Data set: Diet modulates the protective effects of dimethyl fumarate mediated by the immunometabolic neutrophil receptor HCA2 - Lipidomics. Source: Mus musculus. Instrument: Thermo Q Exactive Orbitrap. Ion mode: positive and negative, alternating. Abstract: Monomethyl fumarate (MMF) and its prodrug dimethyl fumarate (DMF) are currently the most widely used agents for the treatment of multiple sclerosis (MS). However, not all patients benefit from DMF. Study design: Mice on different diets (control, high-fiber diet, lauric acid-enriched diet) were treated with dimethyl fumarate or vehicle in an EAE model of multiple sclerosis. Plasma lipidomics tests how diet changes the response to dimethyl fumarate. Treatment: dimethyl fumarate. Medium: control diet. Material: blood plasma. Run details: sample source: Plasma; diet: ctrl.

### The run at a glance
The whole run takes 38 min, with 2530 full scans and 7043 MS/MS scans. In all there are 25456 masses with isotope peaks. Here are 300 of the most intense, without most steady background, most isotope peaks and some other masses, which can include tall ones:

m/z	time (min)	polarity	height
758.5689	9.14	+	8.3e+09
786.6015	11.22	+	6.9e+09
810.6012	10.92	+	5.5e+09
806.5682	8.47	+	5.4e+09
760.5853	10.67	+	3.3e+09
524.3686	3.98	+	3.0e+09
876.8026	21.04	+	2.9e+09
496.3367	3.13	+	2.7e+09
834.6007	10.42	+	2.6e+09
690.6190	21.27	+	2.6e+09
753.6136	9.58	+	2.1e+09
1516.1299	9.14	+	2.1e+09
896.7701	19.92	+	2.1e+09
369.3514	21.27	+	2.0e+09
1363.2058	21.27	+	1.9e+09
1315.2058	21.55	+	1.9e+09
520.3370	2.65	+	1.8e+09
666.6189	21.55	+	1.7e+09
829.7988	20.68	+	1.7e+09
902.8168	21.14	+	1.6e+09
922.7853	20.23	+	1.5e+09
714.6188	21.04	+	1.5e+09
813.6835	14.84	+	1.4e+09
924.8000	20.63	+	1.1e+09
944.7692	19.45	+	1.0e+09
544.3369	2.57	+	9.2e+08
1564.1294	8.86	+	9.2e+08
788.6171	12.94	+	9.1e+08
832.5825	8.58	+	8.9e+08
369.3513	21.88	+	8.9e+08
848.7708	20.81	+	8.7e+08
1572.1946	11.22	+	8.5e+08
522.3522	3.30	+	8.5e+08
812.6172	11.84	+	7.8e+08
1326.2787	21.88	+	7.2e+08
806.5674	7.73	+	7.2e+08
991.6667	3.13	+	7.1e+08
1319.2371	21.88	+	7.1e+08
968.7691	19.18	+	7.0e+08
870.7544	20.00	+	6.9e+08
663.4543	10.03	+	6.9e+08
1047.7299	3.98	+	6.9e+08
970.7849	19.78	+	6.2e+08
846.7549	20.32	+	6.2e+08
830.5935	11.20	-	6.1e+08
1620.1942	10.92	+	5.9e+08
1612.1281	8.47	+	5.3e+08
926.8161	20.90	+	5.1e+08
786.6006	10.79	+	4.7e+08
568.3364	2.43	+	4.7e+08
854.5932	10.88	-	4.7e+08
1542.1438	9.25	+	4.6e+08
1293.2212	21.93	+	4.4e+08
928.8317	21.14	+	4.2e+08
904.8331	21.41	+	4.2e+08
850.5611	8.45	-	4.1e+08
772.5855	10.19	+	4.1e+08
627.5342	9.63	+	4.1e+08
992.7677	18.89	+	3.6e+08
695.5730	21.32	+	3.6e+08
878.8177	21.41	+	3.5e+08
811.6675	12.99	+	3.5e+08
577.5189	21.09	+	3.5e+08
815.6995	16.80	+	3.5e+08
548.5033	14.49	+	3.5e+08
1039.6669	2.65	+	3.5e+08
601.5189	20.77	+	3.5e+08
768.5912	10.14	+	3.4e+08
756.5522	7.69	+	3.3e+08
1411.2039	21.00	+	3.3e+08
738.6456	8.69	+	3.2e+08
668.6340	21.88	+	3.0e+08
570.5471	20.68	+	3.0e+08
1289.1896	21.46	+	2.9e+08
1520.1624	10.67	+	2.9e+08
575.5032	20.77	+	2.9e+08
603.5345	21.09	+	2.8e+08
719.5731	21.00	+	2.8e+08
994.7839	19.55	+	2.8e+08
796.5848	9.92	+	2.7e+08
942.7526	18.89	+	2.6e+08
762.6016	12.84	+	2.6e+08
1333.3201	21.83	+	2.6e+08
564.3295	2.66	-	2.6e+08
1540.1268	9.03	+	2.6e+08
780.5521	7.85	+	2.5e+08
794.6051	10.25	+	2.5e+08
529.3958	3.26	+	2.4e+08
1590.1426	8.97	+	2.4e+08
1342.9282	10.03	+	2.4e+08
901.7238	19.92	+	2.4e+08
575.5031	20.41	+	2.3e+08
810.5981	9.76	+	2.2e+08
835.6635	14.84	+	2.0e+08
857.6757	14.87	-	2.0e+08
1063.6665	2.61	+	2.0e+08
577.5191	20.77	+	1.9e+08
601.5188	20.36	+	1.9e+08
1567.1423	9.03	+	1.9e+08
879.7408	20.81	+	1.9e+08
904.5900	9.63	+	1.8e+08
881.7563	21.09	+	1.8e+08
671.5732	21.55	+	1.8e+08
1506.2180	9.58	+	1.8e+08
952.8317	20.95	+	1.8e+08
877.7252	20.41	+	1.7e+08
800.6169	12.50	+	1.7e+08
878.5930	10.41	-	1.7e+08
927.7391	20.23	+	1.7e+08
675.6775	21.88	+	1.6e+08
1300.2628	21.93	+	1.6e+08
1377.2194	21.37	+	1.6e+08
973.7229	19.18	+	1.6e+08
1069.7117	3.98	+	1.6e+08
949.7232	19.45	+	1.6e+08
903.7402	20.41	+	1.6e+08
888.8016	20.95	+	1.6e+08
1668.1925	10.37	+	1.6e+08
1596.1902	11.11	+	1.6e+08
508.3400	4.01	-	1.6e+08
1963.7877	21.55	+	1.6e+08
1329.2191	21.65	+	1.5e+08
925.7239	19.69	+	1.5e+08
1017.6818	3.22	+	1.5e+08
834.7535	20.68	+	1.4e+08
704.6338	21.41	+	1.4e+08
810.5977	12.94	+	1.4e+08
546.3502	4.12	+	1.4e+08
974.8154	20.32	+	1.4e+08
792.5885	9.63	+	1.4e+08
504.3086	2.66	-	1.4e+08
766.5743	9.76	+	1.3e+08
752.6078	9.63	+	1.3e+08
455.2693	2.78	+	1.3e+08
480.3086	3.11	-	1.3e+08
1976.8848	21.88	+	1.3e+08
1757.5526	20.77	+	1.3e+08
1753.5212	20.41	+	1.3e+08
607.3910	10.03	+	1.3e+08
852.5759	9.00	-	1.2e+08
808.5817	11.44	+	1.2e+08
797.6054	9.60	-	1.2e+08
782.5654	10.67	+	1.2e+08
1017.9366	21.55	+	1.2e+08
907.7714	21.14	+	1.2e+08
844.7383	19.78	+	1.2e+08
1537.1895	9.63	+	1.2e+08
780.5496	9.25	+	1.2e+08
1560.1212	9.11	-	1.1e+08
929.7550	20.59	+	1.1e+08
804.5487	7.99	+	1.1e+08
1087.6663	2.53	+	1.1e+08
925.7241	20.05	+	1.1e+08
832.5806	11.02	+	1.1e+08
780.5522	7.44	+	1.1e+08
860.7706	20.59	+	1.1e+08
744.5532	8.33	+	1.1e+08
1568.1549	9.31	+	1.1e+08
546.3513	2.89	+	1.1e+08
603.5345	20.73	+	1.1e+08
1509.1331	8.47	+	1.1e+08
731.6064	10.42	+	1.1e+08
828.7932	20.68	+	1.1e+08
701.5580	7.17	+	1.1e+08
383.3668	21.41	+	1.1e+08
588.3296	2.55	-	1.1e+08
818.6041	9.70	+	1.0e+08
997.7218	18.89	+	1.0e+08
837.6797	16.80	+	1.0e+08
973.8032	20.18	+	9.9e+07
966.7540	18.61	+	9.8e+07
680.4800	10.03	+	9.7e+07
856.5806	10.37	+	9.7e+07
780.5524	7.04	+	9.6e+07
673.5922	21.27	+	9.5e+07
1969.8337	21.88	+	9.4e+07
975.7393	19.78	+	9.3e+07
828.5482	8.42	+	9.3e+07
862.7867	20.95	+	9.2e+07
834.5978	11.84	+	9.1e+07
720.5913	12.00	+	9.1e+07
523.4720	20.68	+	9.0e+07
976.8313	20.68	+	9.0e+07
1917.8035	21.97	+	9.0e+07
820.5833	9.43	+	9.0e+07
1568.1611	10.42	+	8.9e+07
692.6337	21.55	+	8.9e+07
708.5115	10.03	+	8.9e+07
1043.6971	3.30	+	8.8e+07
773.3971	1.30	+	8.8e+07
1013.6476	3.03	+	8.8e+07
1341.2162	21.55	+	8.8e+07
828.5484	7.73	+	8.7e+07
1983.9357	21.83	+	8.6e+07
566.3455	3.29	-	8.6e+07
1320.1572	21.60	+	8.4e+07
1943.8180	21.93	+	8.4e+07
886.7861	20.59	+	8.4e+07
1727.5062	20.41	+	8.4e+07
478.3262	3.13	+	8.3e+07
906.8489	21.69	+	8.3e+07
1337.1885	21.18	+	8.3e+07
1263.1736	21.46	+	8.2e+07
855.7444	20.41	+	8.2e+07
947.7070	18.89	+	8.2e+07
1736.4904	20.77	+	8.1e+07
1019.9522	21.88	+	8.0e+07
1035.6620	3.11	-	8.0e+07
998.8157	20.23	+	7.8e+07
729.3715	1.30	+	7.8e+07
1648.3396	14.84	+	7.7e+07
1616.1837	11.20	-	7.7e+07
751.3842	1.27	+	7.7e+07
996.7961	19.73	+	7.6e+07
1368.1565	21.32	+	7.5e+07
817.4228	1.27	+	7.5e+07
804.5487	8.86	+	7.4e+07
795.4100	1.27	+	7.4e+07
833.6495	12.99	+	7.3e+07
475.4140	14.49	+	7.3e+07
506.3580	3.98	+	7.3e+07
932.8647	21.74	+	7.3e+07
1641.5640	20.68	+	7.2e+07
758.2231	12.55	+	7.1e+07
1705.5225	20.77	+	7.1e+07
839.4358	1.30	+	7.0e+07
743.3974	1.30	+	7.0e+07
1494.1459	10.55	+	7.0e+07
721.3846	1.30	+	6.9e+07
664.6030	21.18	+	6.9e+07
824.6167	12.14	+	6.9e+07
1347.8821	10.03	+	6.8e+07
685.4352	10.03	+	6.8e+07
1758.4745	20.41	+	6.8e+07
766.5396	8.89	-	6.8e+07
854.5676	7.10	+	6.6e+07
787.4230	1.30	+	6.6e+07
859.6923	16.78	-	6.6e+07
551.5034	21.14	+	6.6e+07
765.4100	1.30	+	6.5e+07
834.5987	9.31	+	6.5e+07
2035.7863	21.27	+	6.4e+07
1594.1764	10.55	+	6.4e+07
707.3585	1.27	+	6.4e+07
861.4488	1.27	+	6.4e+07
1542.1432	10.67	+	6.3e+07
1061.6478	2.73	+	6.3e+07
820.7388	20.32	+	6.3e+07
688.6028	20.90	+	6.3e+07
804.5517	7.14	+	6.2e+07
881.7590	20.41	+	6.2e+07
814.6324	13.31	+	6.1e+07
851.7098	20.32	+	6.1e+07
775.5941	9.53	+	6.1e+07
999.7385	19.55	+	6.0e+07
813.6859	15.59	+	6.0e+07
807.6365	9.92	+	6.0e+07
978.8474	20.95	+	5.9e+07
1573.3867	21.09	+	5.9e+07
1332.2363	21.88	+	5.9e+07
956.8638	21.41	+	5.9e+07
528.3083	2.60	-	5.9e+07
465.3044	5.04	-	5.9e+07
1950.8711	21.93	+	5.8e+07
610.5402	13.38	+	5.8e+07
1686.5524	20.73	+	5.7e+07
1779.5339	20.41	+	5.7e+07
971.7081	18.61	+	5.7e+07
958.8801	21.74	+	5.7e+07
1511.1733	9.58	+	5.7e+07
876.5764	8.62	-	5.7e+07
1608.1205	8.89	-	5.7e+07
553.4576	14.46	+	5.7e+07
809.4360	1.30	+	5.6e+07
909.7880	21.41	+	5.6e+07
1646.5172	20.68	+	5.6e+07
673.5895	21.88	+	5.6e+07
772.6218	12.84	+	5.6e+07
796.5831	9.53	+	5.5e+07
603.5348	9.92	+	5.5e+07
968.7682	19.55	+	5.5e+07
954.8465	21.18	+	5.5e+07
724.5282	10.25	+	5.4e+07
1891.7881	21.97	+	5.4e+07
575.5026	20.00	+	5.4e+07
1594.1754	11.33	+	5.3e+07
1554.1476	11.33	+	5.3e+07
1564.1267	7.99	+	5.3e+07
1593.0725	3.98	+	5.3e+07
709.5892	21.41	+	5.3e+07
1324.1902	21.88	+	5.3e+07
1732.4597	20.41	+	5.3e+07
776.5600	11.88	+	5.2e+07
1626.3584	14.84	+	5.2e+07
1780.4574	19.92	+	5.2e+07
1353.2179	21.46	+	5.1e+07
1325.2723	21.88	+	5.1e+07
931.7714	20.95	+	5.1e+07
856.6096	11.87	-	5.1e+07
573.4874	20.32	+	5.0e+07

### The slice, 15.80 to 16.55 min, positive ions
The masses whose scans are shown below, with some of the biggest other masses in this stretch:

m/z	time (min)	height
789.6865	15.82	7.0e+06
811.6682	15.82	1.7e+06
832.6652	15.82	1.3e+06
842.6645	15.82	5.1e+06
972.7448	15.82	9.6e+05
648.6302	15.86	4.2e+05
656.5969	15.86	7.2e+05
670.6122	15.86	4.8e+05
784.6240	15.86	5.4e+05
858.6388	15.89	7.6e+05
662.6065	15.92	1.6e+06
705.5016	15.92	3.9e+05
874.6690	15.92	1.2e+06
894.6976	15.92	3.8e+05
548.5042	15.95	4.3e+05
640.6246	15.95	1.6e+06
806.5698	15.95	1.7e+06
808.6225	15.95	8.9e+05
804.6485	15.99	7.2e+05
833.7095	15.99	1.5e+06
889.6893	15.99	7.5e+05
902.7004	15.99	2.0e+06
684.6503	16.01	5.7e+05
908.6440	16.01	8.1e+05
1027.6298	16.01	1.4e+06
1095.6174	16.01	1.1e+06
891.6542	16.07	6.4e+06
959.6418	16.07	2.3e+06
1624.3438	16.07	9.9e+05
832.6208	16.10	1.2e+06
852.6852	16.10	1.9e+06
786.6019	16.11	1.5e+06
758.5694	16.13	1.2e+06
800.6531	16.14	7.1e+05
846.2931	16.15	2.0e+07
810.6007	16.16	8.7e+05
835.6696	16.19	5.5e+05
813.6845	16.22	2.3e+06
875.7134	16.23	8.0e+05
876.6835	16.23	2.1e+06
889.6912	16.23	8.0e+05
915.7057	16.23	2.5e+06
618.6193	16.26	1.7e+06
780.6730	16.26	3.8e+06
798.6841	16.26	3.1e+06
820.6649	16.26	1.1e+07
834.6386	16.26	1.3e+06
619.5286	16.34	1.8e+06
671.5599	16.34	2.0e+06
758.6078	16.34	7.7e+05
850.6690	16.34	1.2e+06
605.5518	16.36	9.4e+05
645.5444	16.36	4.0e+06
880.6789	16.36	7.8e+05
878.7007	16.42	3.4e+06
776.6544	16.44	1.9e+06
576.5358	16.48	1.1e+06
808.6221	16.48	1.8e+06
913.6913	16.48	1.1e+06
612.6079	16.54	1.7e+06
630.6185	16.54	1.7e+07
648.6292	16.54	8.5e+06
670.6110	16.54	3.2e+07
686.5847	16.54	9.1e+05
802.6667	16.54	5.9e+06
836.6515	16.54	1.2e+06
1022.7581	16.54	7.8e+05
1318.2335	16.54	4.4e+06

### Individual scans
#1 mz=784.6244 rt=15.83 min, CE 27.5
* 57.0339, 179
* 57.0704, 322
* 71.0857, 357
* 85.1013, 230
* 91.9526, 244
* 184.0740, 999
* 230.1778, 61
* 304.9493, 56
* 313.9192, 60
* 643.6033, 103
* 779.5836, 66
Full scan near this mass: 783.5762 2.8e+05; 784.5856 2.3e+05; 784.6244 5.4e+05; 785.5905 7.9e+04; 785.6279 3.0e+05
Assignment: Level 4: C45H87NO7P+.
Fragment ions: m/z 643.6033 C43H79O3+; m/z 184.0740 C5H15NO4P+; m/z 85.1013 C6H13+; m/z 71.0857 C5H11+; m/z 57.0704 C4H9+; m/z 57.0339 C3H5O+

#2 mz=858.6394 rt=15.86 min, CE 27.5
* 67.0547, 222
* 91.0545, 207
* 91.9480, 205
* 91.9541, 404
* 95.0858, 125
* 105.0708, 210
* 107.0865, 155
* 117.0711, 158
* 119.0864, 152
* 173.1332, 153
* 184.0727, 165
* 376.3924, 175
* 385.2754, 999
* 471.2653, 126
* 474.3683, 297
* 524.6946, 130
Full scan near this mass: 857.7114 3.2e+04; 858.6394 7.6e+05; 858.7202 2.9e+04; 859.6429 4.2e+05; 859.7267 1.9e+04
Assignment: Ion formula probably C51H89NO7P+. Class: Glycerophospholipids.
Fragment ions: m/z 471.2653 C28H40O4P+; m/z 376.3924 C26H50N+; m/z 184.0727 C5H15NO4P+; m/z 173.1332 C13H17+; m/z 119.0864 C9H11+; m/z 117.0711 C9H9+; m/z 107.0865 C8H11+; m/z 105.0708 C8H9+; m/z 95.0858 C7H11+; m/z 91.0545 C7H7+; m/z 67.0547 C5H7+

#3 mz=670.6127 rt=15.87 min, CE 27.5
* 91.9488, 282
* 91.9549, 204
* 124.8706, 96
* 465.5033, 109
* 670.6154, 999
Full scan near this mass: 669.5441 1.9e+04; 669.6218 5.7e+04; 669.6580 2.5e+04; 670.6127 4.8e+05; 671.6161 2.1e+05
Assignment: Ion formula probably C42H81NNaO3+. This ion alone may not settle the call.

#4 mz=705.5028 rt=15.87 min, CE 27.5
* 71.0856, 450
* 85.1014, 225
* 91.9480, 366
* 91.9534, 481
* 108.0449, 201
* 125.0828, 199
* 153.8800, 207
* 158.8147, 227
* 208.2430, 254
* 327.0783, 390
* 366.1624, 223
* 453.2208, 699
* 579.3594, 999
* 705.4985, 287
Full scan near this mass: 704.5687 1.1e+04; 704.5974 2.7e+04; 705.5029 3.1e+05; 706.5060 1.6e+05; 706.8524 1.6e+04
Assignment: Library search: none. No formula scored well. Fragments with one fitting formula: 85.1014 C6H13+, 71.0856 C5H11+.

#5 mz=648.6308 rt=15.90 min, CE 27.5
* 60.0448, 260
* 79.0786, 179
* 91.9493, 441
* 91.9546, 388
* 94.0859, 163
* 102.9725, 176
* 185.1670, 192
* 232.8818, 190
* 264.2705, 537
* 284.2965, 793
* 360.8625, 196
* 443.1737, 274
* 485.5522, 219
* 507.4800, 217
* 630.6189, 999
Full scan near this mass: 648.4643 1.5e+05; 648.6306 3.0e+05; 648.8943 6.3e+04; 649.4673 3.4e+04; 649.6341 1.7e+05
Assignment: Ion C42H82NO3+, likely [M+H-H2O]+ of C42H83NO4; structure open.
Fragment ions: m/z 630.6189 C42H80NO2+; m/z 507.4800 C33H63O3+; m/z 284.2965 C18H38NO+; m/z 264.2705 C18H34N+; m/z 60.0448 C2H6NO+

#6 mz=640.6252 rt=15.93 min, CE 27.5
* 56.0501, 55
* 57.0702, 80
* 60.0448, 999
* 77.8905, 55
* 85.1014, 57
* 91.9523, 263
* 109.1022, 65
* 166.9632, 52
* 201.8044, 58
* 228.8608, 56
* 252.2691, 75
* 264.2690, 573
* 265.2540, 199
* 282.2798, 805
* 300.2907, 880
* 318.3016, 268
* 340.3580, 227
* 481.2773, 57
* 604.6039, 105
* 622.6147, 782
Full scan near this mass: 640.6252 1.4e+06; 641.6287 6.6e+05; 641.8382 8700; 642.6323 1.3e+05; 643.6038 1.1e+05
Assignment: Ion C40H82NO4+, likely [M+H]+ of C40H81NO4; structure open. Class: Sphingolipids.
Fragment ions: m/z 622.6147 C40H80NO3+; m/z 604.6039 C40H78NO2+; m/z 340.3580 C22H46NO+; m/z 318.3016 C18H40NO3+; m/z 300.2907 C18H38NO2+; m/z 282.2798 C18H36NO+; m/z 265.2540 C18H33O+; m/z 264.2690 C18H34N+; m/z 252.2691 C17H34N+; m/z 109.1022 C8H13+; m/z 85.1014 C6H13+; m/z 60.0448 C2H6NO+; m/z 57.0702 C4H9+; m/z 56.0501 C3H6N+

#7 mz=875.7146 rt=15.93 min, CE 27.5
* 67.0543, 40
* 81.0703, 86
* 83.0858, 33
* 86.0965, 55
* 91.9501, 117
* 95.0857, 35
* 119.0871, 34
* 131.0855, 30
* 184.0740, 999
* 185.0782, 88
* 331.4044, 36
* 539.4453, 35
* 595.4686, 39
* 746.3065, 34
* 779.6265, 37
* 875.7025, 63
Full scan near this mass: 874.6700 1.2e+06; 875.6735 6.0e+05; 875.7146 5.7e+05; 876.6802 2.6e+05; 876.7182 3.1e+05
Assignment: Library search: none. No formula scored well. Fragments with one fitting formula: 86.0965 C5H12N+, 81.0703 C6H9+. The spectrum may be mixed.

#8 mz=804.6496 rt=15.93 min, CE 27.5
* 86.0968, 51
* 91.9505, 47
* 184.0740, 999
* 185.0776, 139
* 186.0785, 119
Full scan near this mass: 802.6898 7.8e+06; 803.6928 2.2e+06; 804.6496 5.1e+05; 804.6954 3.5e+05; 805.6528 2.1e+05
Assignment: [M+H]+ of PC 37:0, C45H90NO8P (rule-based lipid annotation). Sum composition; the individual chains are not resolved.
Fragment ions: m/z 184.0740 C5H15NO4P+; m/z 86.0968 C5H12N+

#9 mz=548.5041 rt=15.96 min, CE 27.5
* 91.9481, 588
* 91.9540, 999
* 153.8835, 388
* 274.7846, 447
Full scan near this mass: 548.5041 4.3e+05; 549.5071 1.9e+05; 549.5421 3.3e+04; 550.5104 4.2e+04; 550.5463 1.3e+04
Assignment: Reads as inorganic or metal-containing ion.

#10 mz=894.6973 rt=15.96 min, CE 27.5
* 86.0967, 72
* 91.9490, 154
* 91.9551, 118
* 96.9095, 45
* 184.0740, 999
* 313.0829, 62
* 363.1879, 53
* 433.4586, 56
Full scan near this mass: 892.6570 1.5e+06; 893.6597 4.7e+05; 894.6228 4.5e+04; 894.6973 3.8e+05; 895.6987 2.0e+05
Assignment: [M+H]+ of PC 44:4, C52H96NO8P (rule-based lipid annotation). Sum composition; the individual chains are not resolved.
Fragment ions: m/z 313.0829 C14H18O6P+; m/z 184.0740 C5H15NO4P+; m/z 86.0967 C5H12N+

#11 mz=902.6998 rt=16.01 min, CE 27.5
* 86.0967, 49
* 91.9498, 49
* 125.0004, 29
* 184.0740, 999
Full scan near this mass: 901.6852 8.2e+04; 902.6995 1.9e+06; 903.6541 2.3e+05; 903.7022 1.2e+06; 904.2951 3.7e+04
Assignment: Likely the lipid PC O-46:7 (C54H96NO7P, [M+H]+).
Fragment ions: m/z 184.0740 C5H15NO4P+; m/z 86.0967 C5H12N+

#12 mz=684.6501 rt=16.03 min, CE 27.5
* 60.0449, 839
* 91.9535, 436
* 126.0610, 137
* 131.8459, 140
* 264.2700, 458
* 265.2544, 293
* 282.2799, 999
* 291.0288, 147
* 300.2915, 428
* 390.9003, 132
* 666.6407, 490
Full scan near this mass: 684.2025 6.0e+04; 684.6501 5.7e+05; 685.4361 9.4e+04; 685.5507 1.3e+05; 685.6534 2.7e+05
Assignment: Ion C42H86NO5+, likely [M+H]+ of C42H85NO5; structure open. Class: Sphingolipids.
Fragment ions: m/z 666.6407 C42H84NO4+; m/z 300.2915 C18H38NO2+; m/z 282.2799 C18H36NO+; m/z 265.2544 C18H33O+; m/z 264.2700 C18H34N+; m/z 60.0449 C2H6NO+

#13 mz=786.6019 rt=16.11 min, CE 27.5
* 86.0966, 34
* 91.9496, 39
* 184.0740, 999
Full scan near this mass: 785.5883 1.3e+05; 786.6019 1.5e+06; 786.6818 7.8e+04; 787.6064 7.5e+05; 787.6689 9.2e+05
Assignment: Fragments are those of a phosphatidylcholine. Mass fits PC 36:2, C44H84NO8P, as [M+H]+.
Fragment ions: m/z 184.0740 C5H15NO4P+

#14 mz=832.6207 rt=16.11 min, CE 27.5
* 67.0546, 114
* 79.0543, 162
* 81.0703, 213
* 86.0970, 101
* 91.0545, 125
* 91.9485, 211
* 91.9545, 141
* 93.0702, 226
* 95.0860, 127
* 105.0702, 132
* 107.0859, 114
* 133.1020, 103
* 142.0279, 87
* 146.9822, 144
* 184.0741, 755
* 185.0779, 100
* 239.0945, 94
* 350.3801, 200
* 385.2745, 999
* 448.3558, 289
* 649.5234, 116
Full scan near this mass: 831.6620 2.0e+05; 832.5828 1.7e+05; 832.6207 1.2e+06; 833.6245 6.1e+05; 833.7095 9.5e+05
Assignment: The ion is C49H87NO7P+. Class: Glycerophospholipids.
Fragment ions: m/z 350.3801 C24H48N+; m/z 184.0741 C5H15NO4P+; m/z 142.0279 C2H9NO4P+; m/z 133.1020 C10H13+; m/z 107.0859 C8H11+; m/z 105.0702 C8H9+; m/z 95.0860 C7H11+; m/z 93.0702 C7H9+; m/z 91.0545 C7H7+; m/z 86.0970 C5H12N+; m/z 81.0703 C6H9+; m/z 79.0543 C6H7+; m/z 67.0546 C5H7+

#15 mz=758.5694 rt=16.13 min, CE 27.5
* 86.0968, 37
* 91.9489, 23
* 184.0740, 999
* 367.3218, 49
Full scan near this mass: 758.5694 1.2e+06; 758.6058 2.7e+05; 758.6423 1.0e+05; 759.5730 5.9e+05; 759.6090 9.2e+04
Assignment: phosphatidylcholine; PC 34:2; C42H80NO8P; [M+H]+. Only the total of carbons and double bonds is known.
Fragment ions: m/z 367.3218 C23H43O3+; m/z 184.0740 C5H15NO4P+

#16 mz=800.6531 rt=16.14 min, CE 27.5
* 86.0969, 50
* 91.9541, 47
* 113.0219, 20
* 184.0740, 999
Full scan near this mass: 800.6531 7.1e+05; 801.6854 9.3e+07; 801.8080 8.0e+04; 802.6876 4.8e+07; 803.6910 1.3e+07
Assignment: [M+H]+ of PC O-38:2, C46H90NO7P (rule-based lipid annotation). Sum composition; the individual chains are not resolved.
Fragment ions: m/z 184.0740 C5H15NO4P+; m/z 86.0969 C5H12N+

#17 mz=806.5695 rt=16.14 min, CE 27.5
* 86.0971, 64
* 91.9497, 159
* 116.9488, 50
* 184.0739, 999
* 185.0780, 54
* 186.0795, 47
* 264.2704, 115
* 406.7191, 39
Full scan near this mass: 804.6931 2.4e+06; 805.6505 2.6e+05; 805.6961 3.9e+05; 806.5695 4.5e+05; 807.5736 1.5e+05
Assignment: phosphatidylcholine; PC 38:6; C46H80NO8P; [M+H]+.
Fragment ions: m/z 264.2704 C18H34N+; m/z 184.0739 C5H15NO4P+; m/z 86.0971 C5H12N+

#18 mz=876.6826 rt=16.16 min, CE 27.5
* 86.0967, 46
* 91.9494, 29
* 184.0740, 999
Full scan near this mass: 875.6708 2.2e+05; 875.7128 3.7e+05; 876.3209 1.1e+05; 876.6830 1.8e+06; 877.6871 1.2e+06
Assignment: [M+H]+ of PC O-44:6, C52H94NO7P (rule-based lipid annotation). Sum composition; the individual chains are not resolved.
Fragment ions: m/z 184.0740 C5H15NO4P+; m/z 86.0967 C5H12N+

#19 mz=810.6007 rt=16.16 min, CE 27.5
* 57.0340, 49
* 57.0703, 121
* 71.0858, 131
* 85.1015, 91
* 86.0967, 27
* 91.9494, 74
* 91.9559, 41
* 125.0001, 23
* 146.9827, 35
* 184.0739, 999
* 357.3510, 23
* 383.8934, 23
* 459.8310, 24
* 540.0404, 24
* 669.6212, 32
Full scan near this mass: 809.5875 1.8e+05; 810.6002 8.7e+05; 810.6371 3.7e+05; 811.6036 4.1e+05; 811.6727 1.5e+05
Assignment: Ion C46H85NO8P+, likely [M+H]+ of C46H84NO8P; structure open. Class: Glycerophospholipids.
Fragment ions: m/z 184.0739 C5H15NO4P+; m/z 85.1015 C6H13+; m/z 71.0858 C5H11+; m/z 57.0703 C4H9+; m/z 57.0340 C3H5O+

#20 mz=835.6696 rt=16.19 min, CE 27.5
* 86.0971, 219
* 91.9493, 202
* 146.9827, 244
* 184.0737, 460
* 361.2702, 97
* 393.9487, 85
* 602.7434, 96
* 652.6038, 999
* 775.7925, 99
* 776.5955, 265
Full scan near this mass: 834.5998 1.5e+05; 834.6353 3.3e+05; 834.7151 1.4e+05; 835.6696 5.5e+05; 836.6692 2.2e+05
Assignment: Ion C47H93N2NaO6P+, likely [M+Na]+ of C47H93N2O6P; structure open. Class: Sphingolipids.
Fragment ions: m/z 776.5955 C44H84NNaO6P+; m/z 146.9827 C2H5NaO4P+; m/z 86.0971 C5H12N+

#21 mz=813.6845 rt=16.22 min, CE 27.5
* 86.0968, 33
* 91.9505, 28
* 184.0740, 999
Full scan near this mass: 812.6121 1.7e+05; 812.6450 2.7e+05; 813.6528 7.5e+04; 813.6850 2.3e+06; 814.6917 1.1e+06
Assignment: Ion C47H94N2O6P+, likely [M+H]+ of C47H93N2O6P; structure open. Class: Sphingolipids.
Fragment ions: m/z 184.0740 C5H15NO4P+

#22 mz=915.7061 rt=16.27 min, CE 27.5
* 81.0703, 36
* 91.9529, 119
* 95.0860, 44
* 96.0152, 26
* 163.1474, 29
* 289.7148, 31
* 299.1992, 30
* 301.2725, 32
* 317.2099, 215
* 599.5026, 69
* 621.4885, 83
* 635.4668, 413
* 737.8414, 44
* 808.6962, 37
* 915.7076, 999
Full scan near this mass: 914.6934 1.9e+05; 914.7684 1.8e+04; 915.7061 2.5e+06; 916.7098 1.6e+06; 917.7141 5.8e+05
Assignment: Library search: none. No formula scored well. Fragments with one fitting formula: 95.0860 C7H11+, 81.0703 C6H9+.

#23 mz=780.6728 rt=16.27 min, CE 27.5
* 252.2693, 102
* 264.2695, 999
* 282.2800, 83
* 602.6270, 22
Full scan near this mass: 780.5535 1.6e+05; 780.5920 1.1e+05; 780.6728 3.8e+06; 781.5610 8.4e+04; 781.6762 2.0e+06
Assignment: Ion C47H90NO7+, likely [M+H-H2O]+ of C47H91NO8; structure open. Class: Sphingolipids.
Fragment ions: m/z 282.2800 C18H36NO+; m/z 264.2695 C18H34N+; m/z 252.2693 C17H34N+

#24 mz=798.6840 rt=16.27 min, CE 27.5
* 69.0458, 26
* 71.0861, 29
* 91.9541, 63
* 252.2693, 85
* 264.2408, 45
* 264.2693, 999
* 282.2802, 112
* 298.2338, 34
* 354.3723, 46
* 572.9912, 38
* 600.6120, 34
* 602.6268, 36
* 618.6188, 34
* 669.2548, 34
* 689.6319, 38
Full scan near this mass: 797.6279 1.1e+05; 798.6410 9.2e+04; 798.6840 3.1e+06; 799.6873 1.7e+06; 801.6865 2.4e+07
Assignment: HexCer 18:1;O2/23:0, C47H91NO8, [M+H]+; hexosylceramide by its class-specific fragments. Double-bond positions are not determined.
Fragment ions: m/z 354.3723 C23H48NO+; m/z 282.2802 C18H36NO+; m/z 264.2693 C18H34N+; m/z 252.2693 C17H34N+

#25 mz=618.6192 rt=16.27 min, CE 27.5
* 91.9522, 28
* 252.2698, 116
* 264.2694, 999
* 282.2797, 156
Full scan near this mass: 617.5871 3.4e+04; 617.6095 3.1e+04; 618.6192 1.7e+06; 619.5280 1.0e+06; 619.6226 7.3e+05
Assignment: Level 3: Cer 18:1;O2/23:0 | C41H81NO3 | [M+H-H2O]+.
Fragment ions: m/z 282.2797 C18H36NO+; m/z 264.2694 C18H34N+; m/z 252.2698 C17H34N+

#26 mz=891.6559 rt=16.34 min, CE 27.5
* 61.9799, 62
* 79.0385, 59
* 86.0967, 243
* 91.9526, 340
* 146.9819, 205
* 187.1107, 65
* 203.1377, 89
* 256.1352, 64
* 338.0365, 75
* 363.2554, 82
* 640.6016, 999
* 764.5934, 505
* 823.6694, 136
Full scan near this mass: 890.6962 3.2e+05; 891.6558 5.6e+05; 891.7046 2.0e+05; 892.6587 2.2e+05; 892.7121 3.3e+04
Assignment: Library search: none. No formula scored well. Fragments with one fitting formula: 86.0967 C5H12N+, 79.0385 C2H7O3+.

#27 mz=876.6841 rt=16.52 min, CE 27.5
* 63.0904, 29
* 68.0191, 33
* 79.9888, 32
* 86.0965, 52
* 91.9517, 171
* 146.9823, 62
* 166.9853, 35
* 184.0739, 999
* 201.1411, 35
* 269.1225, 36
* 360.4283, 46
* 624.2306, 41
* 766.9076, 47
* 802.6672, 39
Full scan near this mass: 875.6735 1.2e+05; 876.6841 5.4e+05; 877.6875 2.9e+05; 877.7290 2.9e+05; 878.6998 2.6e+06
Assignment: Ion C52H95NO7P+, likely [M+H]+ of C52H94NO7P; structure open. Class: Glycerophospholipids.
Fragment ions: m/z 184.0739 C5H15NO4P+; m/z 86.0965 C5H12N+

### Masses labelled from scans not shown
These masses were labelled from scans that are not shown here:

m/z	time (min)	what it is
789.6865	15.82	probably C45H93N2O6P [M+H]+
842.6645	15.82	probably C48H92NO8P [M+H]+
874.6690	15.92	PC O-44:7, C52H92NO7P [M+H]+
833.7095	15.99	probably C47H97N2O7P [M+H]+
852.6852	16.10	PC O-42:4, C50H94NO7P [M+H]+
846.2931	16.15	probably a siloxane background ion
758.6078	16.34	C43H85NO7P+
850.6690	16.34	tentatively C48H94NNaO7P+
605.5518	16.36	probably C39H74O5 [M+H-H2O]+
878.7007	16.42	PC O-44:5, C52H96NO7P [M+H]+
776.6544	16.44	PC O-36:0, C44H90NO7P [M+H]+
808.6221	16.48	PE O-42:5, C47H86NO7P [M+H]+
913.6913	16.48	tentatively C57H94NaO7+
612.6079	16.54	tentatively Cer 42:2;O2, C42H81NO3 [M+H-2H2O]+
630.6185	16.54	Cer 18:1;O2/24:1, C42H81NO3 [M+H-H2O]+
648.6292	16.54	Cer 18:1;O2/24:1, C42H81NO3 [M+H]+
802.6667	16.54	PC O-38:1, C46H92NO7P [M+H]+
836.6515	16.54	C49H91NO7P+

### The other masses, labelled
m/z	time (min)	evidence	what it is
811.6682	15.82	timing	probably [M+Na]+ of the molecule that gives 789.6865 (C45H93N2O6P)
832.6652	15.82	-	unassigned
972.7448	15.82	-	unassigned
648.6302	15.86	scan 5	probably C42H83NO4 [M+H-H2O]+
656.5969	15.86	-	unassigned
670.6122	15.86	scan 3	tentatively C42H81NNaO3+
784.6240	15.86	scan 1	C45H87NO7P+
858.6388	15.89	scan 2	tentatively C51H89NO7P+
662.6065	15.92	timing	probably [M+Na]+ of the molecule that gives 640.6246 (C40H81NO4)
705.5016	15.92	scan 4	unassigned
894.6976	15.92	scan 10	PC 44:4, C52H96NO8P [M+H]+
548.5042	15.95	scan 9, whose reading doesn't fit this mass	unassigned
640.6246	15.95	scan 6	probably C40H81NO4 [M+H]+
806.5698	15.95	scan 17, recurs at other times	PC 38:6, C46H80NO8P [M+H]+ (perhaps background, or a peak's tail)
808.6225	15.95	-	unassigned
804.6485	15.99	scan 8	PC 37:0, C45H90NO8P [M+H]+
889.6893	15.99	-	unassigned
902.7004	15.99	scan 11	likely PC O-46:7, C54H96NO7P [M+H]+
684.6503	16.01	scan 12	probably C42H85NO5 [M+H]+
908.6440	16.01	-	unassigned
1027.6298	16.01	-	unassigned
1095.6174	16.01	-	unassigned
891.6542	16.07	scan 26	unassigned
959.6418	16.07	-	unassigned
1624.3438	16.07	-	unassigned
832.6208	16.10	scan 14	C49H87NO7P+
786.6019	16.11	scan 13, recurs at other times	PC 36:2, C44H84NO8P [M+H]+ (perhaps background, or a peak's tail)
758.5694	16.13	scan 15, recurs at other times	PC 34:2, C42H80NO8P [M+H]+ (perhaps background, or a peak's tail)
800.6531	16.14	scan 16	PC O-38:2, C46H90NO7P [M+H]+
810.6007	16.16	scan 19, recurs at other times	probably C46H84NO8P [M+H]+ (perhaps background, or a peak's tail)
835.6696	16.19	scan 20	probably C47H93N2O6P [M+Na]+
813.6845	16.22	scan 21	probably C47H93N2O6P [M+H]+
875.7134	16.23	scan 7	unassigned
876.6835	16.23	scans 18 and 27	PC O-44:6, C52H94NO7P [M+H]+
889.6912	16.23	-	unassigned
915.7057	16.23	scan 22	unassigned
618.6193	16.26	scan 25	Cer 18:1;O2/23:0, C41H81NO3 [M+H-H2O]+
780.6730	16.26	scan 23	probably C47H91NO8 [M+H-H2O]+
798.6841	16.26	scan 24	HexCer 18:1;O2/23:0, C47H91NO8 [M+H]+
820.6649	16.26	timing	probably [M+Na]+ of the molecule that gives 798.6841 (HexCer 18:1;O2/23:0)
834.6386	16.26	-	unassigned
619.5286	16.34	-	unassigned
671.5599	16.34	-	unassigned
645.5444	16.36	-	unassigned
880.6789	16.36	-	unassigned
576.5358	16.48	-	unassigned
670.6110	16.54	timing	probably [M+Na]+ of the molecule that gives 648.6292 (Cer 18:1;O2/24:1)
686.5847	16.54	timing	probably [M+K]+ of the molecule that gives 648.6292 (Cer 18:1;O2/24:1)
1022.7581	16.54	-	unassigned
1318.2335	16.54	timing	probably [2M+Na]+ of the molecule that gives 648.6292 (Cer 18:1;O2/24:1)

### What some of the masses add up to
- At 15.82 min, 2 masses probably come from one molecule, C45H93N2O6P: 789.6865 [M+H]+ and 811.6682 [M+Na]+.
- At 15.95 min, 2 masses probably come from one molecule, C40H81NO4: 640.6246 [M+H]+ and 662.6065 [M+Na]+.
- At 16.26 min, 2 masses probably come from one molecule, HexCer 18:1;O2/23:0 (C47H91NO8): 798.6841 [M+H]+ and 820.6649 [M+Na]+.
- At 16.54 min, 4 masses probably come from one molecule, Cer 18:1;O2/24:1 (C42H81NO3): 648.6292 [M+H]+, 670.6110 [M+Na]+, 686.5847 [M+K]+ and 1318.2335 [2M+Na]+.